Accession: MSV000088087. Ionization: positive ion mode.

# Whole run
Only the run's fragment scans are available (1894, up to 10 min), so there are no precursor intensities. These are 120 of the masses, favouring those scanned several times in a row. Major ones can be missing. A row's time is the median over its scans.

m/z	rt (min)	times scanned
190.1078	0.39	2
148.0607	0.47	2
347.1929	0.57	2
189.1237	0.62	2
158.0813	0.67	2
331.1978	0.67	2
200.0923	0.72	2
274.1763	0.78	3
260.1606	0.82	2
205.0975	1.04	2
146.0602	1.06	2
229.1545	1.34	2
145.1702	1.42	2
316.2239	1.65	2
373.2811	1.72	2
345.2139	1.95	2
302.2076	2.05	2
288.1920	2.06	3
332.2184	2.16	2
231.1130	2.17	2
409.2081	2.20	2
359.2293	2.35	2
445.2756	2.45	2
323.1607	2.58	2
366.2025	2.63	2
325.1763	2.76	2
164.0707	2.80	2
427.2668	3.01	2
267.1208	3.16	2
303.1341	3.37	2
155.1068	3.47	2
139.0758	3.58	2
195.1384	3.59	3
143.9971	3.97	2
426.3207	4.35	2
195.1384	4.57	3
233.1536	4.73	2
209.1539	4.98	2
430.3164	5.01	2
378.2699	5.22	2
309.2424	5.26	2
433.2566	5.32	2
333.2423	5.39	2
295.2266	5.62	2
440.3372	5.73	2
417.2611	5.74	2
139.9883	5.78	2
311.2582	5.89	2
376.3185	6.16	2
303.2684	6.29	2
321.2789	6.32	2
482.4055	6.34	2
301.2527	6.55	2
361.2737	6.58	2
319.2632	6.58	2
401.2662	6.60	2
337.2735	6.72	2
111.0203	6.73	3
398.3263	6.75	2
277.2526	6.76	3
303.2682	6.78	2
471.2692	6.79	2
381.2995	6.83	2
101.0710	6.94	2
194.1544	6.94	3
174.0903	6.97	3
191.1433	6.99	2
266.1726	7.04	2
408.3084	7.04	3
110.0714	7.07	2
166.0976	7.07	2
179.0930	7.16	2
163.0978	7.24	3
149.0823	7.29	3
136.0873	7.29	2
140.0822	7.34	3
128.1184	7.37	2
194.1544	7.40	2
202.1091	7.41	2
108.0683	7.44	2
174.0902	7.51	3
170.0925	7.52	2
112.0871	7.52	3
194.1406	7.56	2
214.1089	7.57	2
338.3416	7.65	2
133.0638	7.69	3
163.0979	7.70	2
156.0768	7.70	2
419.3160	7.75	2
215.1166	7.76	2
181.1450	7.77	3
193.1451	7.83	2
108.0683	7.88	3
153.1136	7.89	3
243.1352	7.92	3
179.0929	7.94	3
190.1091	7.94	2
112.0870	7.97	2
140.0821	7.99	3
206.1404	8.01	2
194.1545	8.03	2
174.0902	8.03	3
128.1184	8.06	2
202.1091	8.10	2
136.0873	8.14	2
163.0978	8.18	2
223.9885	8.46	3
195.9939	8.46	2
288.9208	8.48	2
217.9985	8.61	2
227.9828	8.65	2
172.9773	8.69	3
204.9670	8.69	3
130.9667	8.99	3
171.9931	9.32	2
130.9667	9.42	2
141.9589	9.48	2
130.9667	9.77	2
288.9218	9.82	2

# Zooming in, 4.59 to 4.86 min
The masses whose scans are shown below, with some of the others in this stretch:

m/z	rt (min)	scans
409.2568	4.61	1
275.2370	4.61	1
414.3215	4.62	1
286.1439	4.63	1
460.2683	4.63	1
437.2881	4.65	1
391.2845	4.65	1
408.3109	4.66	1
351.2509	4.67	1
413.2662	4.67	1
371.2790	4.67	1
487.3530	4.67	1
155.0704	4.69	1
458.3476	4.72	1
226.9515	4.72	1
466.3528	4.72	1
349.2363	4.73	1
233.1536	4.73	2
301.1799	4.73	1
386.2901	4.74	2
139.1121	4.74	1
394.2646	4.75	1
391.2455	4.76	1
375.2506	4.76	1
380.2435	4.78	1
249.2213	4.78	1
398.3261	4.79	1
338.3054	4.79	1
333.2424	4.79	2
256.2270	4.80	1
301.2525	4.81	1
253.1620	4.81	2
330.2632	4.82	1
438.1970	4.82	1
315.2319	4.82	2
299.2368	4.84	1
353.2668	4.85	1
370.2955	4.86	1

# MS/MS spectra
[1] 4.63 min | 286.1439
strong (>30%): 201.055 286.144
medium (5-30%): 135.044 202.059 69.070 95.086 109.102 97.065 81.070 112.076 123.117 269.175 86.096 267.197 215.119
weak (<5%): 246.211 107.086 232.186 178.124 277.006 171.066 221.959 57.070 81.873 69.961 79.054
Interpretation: Ion formula C17H20NO3+; adduct and structure open. (p = 1.00). Class: Benzodioxoles.
Assigned peaks: 57.070 = C4H9+; 69.070 = C5H9+; 81.070 = C6H9+; 86.096 = C5H12N+; 95.086 = C7H11+; 97.065 = C6H9O+; 107.086 = C8H11+; 109.102 = C8H13+; 112.076 = C6H10NO+; 123.117 = C9H15+; 135.044 = C8H7O2+; 201.055 = C12H9O3+ (C5H11N lost); 286.144 = precursor

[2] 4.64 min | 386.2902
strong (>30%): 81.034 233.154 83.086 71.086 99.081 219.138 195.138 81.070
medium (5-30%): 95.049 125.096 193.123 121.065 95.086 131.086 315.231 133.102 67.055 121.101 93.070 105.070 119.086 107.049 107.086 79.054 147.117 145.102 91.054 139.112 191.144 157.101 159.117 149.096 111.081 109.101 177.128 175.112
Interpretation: C21H40NO5+; most likely C21H36O5 as [M+NH4]+. No structure assigned. (p = 0.88).
Assigned peaks: 67.055 = C5H7+; 71.086 = C5H11+; 79.054 = C6H7+; 81.034 = C5H5O+; 81.070 = C6H9+; 83.086 = C6H11+; 91.054 = C7H7+; 93.070 = C7H9+; 95.049 = C6H7O+; 95.086 = C7H11+; 99.081 = C6H11O+; 105.070 = C8H9+; 107.049 = C7H7O+; 107.086 = C8H11+; 109.101 = C8H13+; 111.081 = C7H11O+; 119.086 = C9H11+; 121.065 = C8H9O+; 121.101 = C9H13+; 125.096 = C8H13O+; 131.086 = C10H11+; 133.102 = C10H13+; 139.112 = C9H15O+; 145.102 = C11H13+; 147.117 = C11H15+; 149.096 = C10H13O+; 157.101 = C12H13+; 159.117 = C12H15+; 175.112 = C12H15O+; 177.128 = C12H17O+; 191.144 = C13H19O+; 193.123 = C12H17O2+; 195.138 = C12H19O2+

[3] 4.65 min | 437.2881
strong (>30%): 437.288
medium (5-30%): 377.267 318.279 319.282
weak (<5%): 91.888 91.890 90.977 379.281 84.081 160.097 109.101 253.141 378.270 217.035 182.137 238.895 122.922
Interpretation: Precursor loses C2H4O2 to 377.267. Fragments with one fitting formula: 160.097 C7H14NO3+, 109.101 C8H13+, 84.081 C5H10N+. Commonly read as 84.081 (lysine or pipecolate immonium), though other structures fit.

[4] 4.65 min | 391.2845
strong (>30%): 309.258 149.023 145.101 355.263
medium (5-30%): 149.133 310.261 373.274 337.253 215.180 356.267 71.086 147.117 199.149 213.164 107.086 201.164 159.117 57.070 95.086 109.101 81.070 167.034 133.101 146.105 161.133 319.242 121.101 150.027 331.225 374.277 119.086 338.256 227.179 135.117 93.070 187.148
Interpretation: 12-Ketolithocholic acid, C24H38O4, [M+H]+, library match (level 2). SMILES OC(=O)CCC(C)C1CCC2C3CCC4CC(O)CCC4(C)C3CC(=O)C12C. Class: Lipids and lipid-like molecules / Steroids and steroid derivatives.
Assigned peaks: 81.070 = C6H9+; 93.070 = C7H9+; 95.086 = C7H11+; 107.086 = C8H11+; 109.101 = C8H13+; 119.086 = C9H11+; 121.101 = C9H13+; 133.101 = C10H13+; 135.117 = C10H15+; 145.101 = C11H13+; 147.117 = C11H15+; 149.133 = C11H17+; 159.117 = C12H15+; 161.133 = C12H17+; 187.148 = C14H19+; 199.149 = C15H19+; 201.164 = C15H21+; 213.164 = C16H21+; 215.180 = C16H23+; 227.179 = C17H23+; 309.258 = C23H33+; 319.242 = C24H31+; 337.253 = C24H33O+ (3 H2O lost); 355.263 = C24H35O2+ (2 H2O lost); 373.274 = C24H37O3+ (H2O lost)

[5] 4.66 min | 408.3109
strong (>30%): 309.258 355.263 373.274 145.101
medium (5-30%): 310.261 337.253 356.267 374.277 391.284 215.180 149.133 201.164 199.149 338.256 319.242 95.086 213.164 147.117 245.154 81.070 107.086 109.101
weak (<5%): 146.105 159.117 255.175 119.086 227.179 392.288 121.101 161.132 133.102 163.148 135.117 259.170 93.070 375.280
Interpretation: Level 3: C24H38O4 | [M+NH4]+ | 12-Ketolithocholic acid or isomer | CC(CCC(=O)O)C1CCC2C3CCC4CC(O)CCC4(C)C3CC(=O)C12C.
Assigned peaks: 81.070 = C6H9+; 93.070 = C7H9+; 95.086 = C7H11+; 107.086 = C8H11+; 109.101 = C8H13+; 119.086 = C9H11+; 121.101 = C9H13+; 133.102 = C10H13+; 135.117 = C10H15+; 145.101 = C11H13+; 147.117 = C11H15+; 149.133 = C11H17+; 159.117 = C12H15+; 161.132 = C12H17+; 163.148 = C12H19+; 199.149 = C15H19+; 201.164 = C15H21+; 213.164 = C16H21+; 215.180 = C16H23+; 309.258 = C23H33+; 337.253 = C24H33O+; 355.263 = C24H35O2+ (2 H2O + NH3 lost); 373.274 = C24H37O3+ (H2O + NH3 lost); 391.284 = C24H39O4+ (NH3 lost)

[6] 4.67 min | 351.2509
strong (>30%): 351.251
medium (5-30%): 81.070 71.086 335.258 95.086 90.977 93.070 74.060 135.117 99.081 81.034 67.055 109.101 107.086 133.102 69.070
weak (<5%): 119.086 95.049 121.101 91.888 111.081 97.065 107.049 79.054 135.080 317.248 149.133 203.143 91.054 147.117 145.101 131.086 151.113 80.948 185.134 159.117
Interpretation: Tentative composition C19H36NaO4+. May be an in-source fragment. (p = 0.70).
Assigned peaks: 67.055 = C5H7+; 69.070 = C5H9+; 71.086 = C5H11+; 79.054 = C6H7+; 81.034 = C5H5O+; 81.070 = C6H9+; 91.054 = C7H7+; 93.070 = C7H9+; 95.049 = C6H7O+; 95.086 = C7H11+; 97.065 = C6H9O+; 99.081 = C6H11O+; 107.049 = C7H7O+; 107.086 = C8H11+; 109.101 = C8H13+; 111.081 = C7H11O+; 119.086 = C9H11+; 121.101 = C9H13+; 131.086 = C10H11+; 133.102 = C10H13+; 135.080 = C9H11O+; 135.117 = C10H15+; 145.101 = C11H13+; 147.117 = C11H15+; 149.133 = C11H17+; 151.113 = C10H15O+; 159.117 = C12H15+; 185.134 = C14H17+; 351.251 = precursor

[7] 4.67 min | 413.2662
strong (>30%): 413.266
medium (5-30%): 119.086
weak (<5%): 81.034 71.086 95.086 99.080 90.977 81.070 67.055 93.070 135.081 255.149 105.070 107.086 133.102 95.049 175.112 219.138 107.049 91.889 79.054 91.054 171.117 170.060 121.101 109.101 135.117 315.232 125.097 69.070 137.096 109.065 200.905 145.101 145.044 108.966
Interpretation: Elutes with scan 5, and together they fit one molecule, C24H38O4, as [M+NH4]+ there and [M+Na]+ here. So this ion is probably C24H38NaO4+.
Candidates for C24H38O4 [M+Na]+, with the chance of each: 0.07 C=C1CCC2C(C)(C)CCCC2(C)C1CC=C(CCOC(C)=O)COC(C)=O; 0.05 CC(=O)OCC=C(C)CCC1C(COC(C)=O)=CCC2C(C)(C)CCCC12C; 0.88 not listed
Assigned peaks: 67.055 = C5H7+; 69.070 = C5H9+; 71.086 = C5H11+; 79.054 = C6H7+; 81.034 = C5H5O+; 81.070 = C6H9+; 91.054 = C7H7+; 93.070 = C7H9+; 95.049 = C6H7O+; 95.086 = C7H11+; 99.080 = C6H11O+; 105.070 = C8H9+; 107.049 = C7H7O+; 107.086 = C8H11+; 109.065 = C7H9O+; 109.101 = C8H13+; 119.086 = C9H11+; 121.101 = C9H13+; 125.097 = C8H13O+; 133.102 = C10H13+; 135.081 = C9H11O+; 135.117 = C10H15+; 137.096 = C9H13O+; 145.101 = C11H13+; 171.117 = C13H15+; 175.112 = C12H15O+; 219.138 = C14H19O2+; 315.232 = C21H31O2+ (C3H7NaO2 lost); 413.266 = precursor

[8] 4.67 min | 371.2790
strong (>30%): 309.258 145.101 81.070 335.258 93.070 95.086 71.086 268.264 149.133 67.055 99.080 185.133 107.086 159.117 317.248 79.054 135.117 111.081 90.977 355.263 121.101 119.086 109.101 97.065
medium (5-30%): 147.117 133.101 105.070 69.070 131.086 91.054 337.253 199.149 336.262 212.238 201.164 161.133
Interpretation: Precursor loses 2 H2O to 335.258, 3 H2O to 317.248. Fragments with one fitting formula: 161.133 C12H17+, 159.117 C12H15+, 149.133 C11H17+, 147.117 C11H15+, 145.101 C11H13+, 135.117 C10H15+, 133.101 C10H13+, 131.086 C10H11+, 121.101 C9H13+, 119.086 C9H11+, 111.081 C7H11O+, 109.101 C8H13+, 107.086 C8H11+, 105.070 C8H9+, 99.080 C6H11O+, 97.065 C6H9O+, 95.086 C7H11+, 93.070 C7H9+, 91.054 C7H7+, 81.070 C6H9+, 79.054 C6H7+, 71.086 C5H11+, 69.070 C5H9+, 67.055 C5H7+. Commonly read as 91.054 (benzyl or tropylium), though other structures fit.

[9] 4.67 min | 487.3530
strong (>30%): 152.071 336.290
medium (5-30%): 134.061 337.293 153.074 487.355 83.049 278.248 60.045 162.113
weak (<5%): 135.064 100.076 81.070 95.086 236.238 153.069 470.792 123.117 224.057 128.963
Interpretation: Tentative composition C29H47N2O4+. (p = 0.86).
Assigned peaks: 60.045 = C2H6NO+; 83.049 = C5H7O+; 134.061 = C8H8NO+; 152.071 = C8H10NO2+; 162.113 = C7H16NO3+; 278.248 = C18H32NO+; 336.290 = C21H38NO2+; 487.355 = precursor

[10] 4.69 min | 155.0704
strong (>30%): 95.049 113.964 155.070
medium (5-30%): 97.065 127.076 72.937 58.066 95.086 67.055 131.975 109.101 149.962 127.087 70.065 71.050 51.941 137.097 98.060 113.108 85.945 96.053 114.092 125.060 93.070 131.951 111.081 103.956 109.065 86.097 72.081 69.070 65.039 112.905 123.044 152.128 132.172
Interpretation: Precursor loses CO to 127.076, C2H4O2 to 95.049. Fragments with one fitting formula: 127.076 C7H11O2+, 125.060 C7H9O2+, 123.044 C7H7O2+, 111.081 C7H11O+, 109.065 C7H9O+, 98.060 C5H8NO+, 97.065 C6H9O+, 95.086 C7H11+, 95.049 C6H7O+, 93.070 C7H9+, 71.050 C4H7O+, 69.070 C5H9+, 67.055 C5H7+, 65.039 C5H5+.

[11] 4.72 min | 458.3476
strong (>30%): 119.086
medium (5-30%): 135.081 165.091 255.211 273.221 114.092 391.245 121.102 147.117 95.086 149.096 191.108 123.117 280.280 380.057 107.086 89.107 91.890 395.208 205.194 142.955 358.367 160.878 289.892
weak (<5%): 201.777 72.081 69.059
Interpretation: A weak lead: CAR 18:1;O2, C25H47NO6, [M+H]+. This scan alone may not settle the call. (p = 0.61).
Assigned peaks: 72.081 = C4H10N+; 95.086 = C7H11+; 107.086 = C8H11+; 114.092 = C6H12NO+; 119.086 = C9H11+; 121.102 = C9H13+; 123.117 = C9H15+; 135.081 = C9H11O+; 147.117 = C11H15+; 149.096 = C10H13O+; 165.091 = C10H13O2+; 191.108 = C12H15O2+

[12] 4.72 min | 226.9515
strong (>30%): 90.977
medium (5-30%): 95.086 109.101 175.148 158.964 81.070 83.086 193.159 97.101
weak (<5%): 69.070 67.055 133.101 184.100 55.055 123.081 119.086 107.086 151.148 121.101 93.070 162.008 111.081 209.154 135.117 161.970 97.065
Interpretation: Reads as salt cluster ion. (p = 0.95)

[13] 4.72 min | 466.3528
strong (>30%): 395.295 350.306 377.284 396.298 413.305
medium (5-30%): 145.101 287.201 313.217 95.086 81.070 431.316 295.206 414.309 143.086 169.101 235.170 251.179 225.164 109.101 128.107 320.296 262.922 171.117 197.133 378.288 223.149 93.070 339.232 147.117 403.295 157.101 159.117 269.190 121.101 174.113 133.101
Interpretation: Ion formula C27H48NO5+; adduct and structure open. (p = 1.00). Class: Steroids and steroid derivatives.
Assigned peaks: 81.070 = C6H9+; 93.070 = C7H9+; 95.086 = C7H11+; 109.101 = C8H13+; 121.101 = C9H13+; 133.101 = C10H13+; 143.086 = C11H11+; 145.101 = C11H13+; 147.117 = C11H15+; 157.101 = C12H13+; 159.117 = C12H15+; 169.101 = C13H13+; 171.117 = C13H15+; 174.113 = C8H16NO3+; 197.133 = C15H17+; 223.149 = C17H19+; 225.164 = C17H21+; 235.170 = C15H23O2+; 251.179 = C19H23+; 320.296 = C21H38NO+; 350.306 = C22H40NO2+; 377.284 = C27H37O+; 395.295 = C27H39O2+; 413.305 = C27H41O3+ (2 H2O + NH3 lost); 431.316 = C27H43O4+ (H2O + NH3 lost)

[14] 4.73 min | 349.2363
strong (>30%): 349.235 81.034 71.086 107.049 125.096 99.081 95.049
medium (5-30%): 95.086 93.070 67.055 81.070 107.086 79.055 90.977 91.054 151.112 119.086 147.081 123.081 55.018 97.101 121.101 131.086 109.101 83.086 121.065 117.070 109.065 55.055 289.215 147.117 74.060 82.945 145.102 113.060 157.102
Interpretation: Precursor loses C2H4O2 to 289.215. Fragments with one fitting formula: 157.102 C12H13+, 151.112 C10H15O+, 147.117 C11H15+, 145.102 C11H13+, 131.086 C10H11+, 125.096 C8H13O+, 123.081 C8H11O+, 121.101 C9H13+, 121.065 C8H9O+, 119.086 C9H11+, 117.070 C9H9+, 113.060 C6H9O2+, 109.101 C8H13+, 109.065 C7H9O+, 107.086 C8H11+, 107.049 C7H7O+, 99.081 C6H11O+, 97.101 C7H13+, 95.086 C7H11+, 95.049 C6H7O+, 93.070 C7H9+, 91.054 C7H7+, 83.086 C6H11+, 81.070 C6H9+, 81.034 C5H5O+, 79.055 C6H7+, 74.060 C3H8NO+, 71.086 C5H11+, 67.055 C5H7+, 55.018 C3H3O+. Commonly read as 91.054 (benzyl or tropylium), though other structures fit.

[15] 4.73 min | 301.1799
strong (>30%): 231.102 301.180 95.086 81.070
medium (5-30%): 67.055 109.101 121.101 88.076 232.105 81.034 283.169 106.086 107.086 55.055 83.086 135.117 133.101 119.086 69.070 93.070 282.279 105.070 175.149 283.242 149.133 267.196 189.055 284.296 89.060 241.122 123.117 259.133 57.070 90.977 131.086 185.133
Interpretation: Ion formula C19H25O3+; adduct and structure open. (p = 0.97).
Assigned peaks: 55.055 = C4H7+; 57.070 = C4H9+; 67.055 = C5H7+; 69.070 = C5H9+; 81.034 = C5H5O+; 81.070 = C6H9+; 83.086 = C6H11+; 93.070 = C7H9+; 95.086 = C7H11+; 105.070 = C8H9+; 107.086 = C8H11+; 109.101 = C8H13+; 119.086 = C9H11+; 121.101 = C9H13+; 123.117 = C9H15+; 131.086 = C10H11+; 133.101 = C10H13+; 135.117 = C10H15+; 149.133 = C11H17+; 175.149 = C13H19+; 185.133 = C14H17+; 189.055 = C11H9O3+; 231.102 = C14H15O3+ (C5H10 lost); 241.122 = C16H17O2+ (C3H8O lost); 259.133 = C16H19O3+ (C3H6 lost); 283.169 = C19H23O2+ (H2O lost); 301.180 = precursor

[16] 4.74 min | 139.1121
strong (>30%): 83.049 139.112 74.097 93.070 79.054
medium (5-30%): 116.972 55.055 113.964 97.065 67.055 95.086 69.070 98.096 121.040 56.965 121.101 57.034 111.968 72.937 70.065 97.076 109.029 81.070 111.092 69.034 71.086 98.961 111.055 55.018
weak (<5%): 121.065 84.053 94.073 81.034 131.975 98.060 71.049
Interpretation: Ion formula C9H15O+; adduct and structure open. (p = 1.00).
Assigned peaks: 55.018 = C3H3O+ (C6H12 lost); 55.055 = C4H7+ (C5H8O lost); 57.034 = C3H5O+ (C6H10 lost); 67.055 = C5H7+ (C4H8O lost); 69.034 = C4H5O+ (C5H10 lost); 69.070 = C5H9+ (C4H6O lost); 71.086 = C5H11+ (C4H4O lost); 79.054 = C6H7+ (C3H8O lost); 81.070 = C6H9+ (C3H6O lost); 83.049 = C5H7O+ (C4H8 lost); 93.070 = C7H9+ (C2H6O lost); 95.086 = C7H11+ (C2H4O lost); 97.065 = C6H9O+ (C3H6 lost); 121.101 = C9H13+ (H2O lost); 139.112 = precursor

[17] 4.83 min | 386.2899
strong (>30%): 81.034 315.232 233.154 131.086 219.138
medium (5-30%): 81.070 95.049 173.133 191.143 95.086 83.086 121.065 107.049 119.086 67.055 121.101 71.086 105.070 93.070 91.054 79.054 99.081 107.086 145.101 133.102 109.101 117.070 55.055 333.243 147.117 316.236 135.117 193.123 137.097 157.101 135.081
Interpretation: C21H40NO5+; most likely C21H36O5 as [M+NH4]+. No structure assigned. (p = 0.88).
Assigned peaks: 55.055 = C4H7+; 67.055 = C5H7+; 71.086 = C5H11+; 79.054 = C6H7+; 81.034 = C5H5O+; 81.070 = C6H9+; 83.086 = C6H11+; 91.054 = C7H7+; 93.070 = C7H9+; 95.049 = C6H7O+; 95.086 = C7H11+; 99.081 = C6H11O+; 105.070 = C8H9+; 107.049 = C7H7O+; 107.086 = C8H11+; 109.101 = C8H13+; 117.070 = C9H9+; 119.086 = C9H11+; 121.065 = C8H9O+; 121.101 = C9H13+; 131.086 = C10H11+; 133.102 = C10H13+; 135.081 = C9H11O+; 135.117 = C10H15+; 137.097 = C9H13O+; 145.101 = C11H13+; 147.117 = C11H15+; 157.101 = C12H13+; 173.133 = C13H17+; 191.143 = C13H19O+; 193.123 = C12H17O2+; 315.232 = C21H31O2+; 333.243 = C21H33O3+ (2 H2O + NH3 lost)

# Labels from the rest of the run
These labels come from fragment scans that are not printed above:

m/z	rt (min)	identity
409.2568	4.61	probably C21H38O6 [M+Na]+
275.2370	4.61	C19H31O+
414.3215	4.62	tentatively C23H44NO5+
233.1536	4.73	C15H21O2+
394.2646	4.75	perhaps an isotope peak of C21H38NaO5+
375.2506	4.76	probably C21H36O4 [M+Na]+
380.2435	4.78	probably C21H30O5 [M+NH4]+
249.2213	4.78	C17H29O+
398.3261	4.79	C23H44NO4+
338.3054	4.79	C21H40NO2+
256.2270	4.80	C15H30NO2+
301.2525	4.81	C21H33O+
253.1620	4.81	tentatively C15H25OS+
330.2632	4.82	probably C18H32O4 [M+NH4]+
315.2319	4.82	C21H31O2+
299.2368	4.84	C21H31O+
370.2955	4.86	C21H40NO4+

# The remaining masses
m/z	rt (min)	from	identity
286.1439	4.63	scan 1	C17H20NO3+
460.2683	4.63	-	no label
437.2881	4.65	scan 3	no label
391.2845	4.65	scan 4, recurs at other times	putatively 12-Ketolithocholic acid, C24H38O4 [M+H]+ (perhaps background, or a peak's tail)
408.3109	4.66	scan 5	tentatively 12-Ketolithocholic acid or an isomer, C24H38O4 [M+NH4]+
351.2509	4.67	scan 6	tentatively C19H36NaO4+
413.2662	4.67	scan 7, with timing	probably [M+Na]+ of the molecule that gives 408.3109 (tentatively 12-Ketolithocholic acid or an isomer)
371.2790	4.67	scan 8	no label
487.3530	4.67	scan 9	tentatively C29H47N2O4+
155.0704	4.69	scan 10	no label
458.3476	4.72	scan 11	tentatively CAR 18:1;O2, C25H47NO6 [M+H]+
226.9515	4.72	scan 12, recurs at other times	probably a salt cluster ion (perhaps background, or a peak's tail)
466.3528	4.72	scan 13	C27H48NO5+
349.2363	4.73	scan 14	no label
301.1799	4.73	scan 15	C19H25O3+
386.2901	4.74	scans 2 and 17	probably C21H36O5 [M+NH4]+
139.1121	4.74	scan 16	C9H15O+
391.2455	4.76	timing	probably [M+Na]+ of the molecule that gives 386.2901 (C21H36O5)
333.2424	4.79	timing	probably [M+H-2H2O]+ of the molecule that gives 386.2901 (C21H36O5)
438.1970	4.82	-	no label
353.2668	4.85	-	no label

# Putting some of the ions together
- At 4.66 min, 2 masses probably come from one molecule, tentatively 12-Ketolithocholic acid or an isomer (C24H38O4): 408.3109 [M+NH4]+ and 413.2662 [M+Na]+.
- At 4.74 min, 3 masses probably come from one molecule, C21H36O5: 386.2901 [M+NH4]+, 391.2455 [M+Na]+ and 333.2424 [M+H-2H2O]+.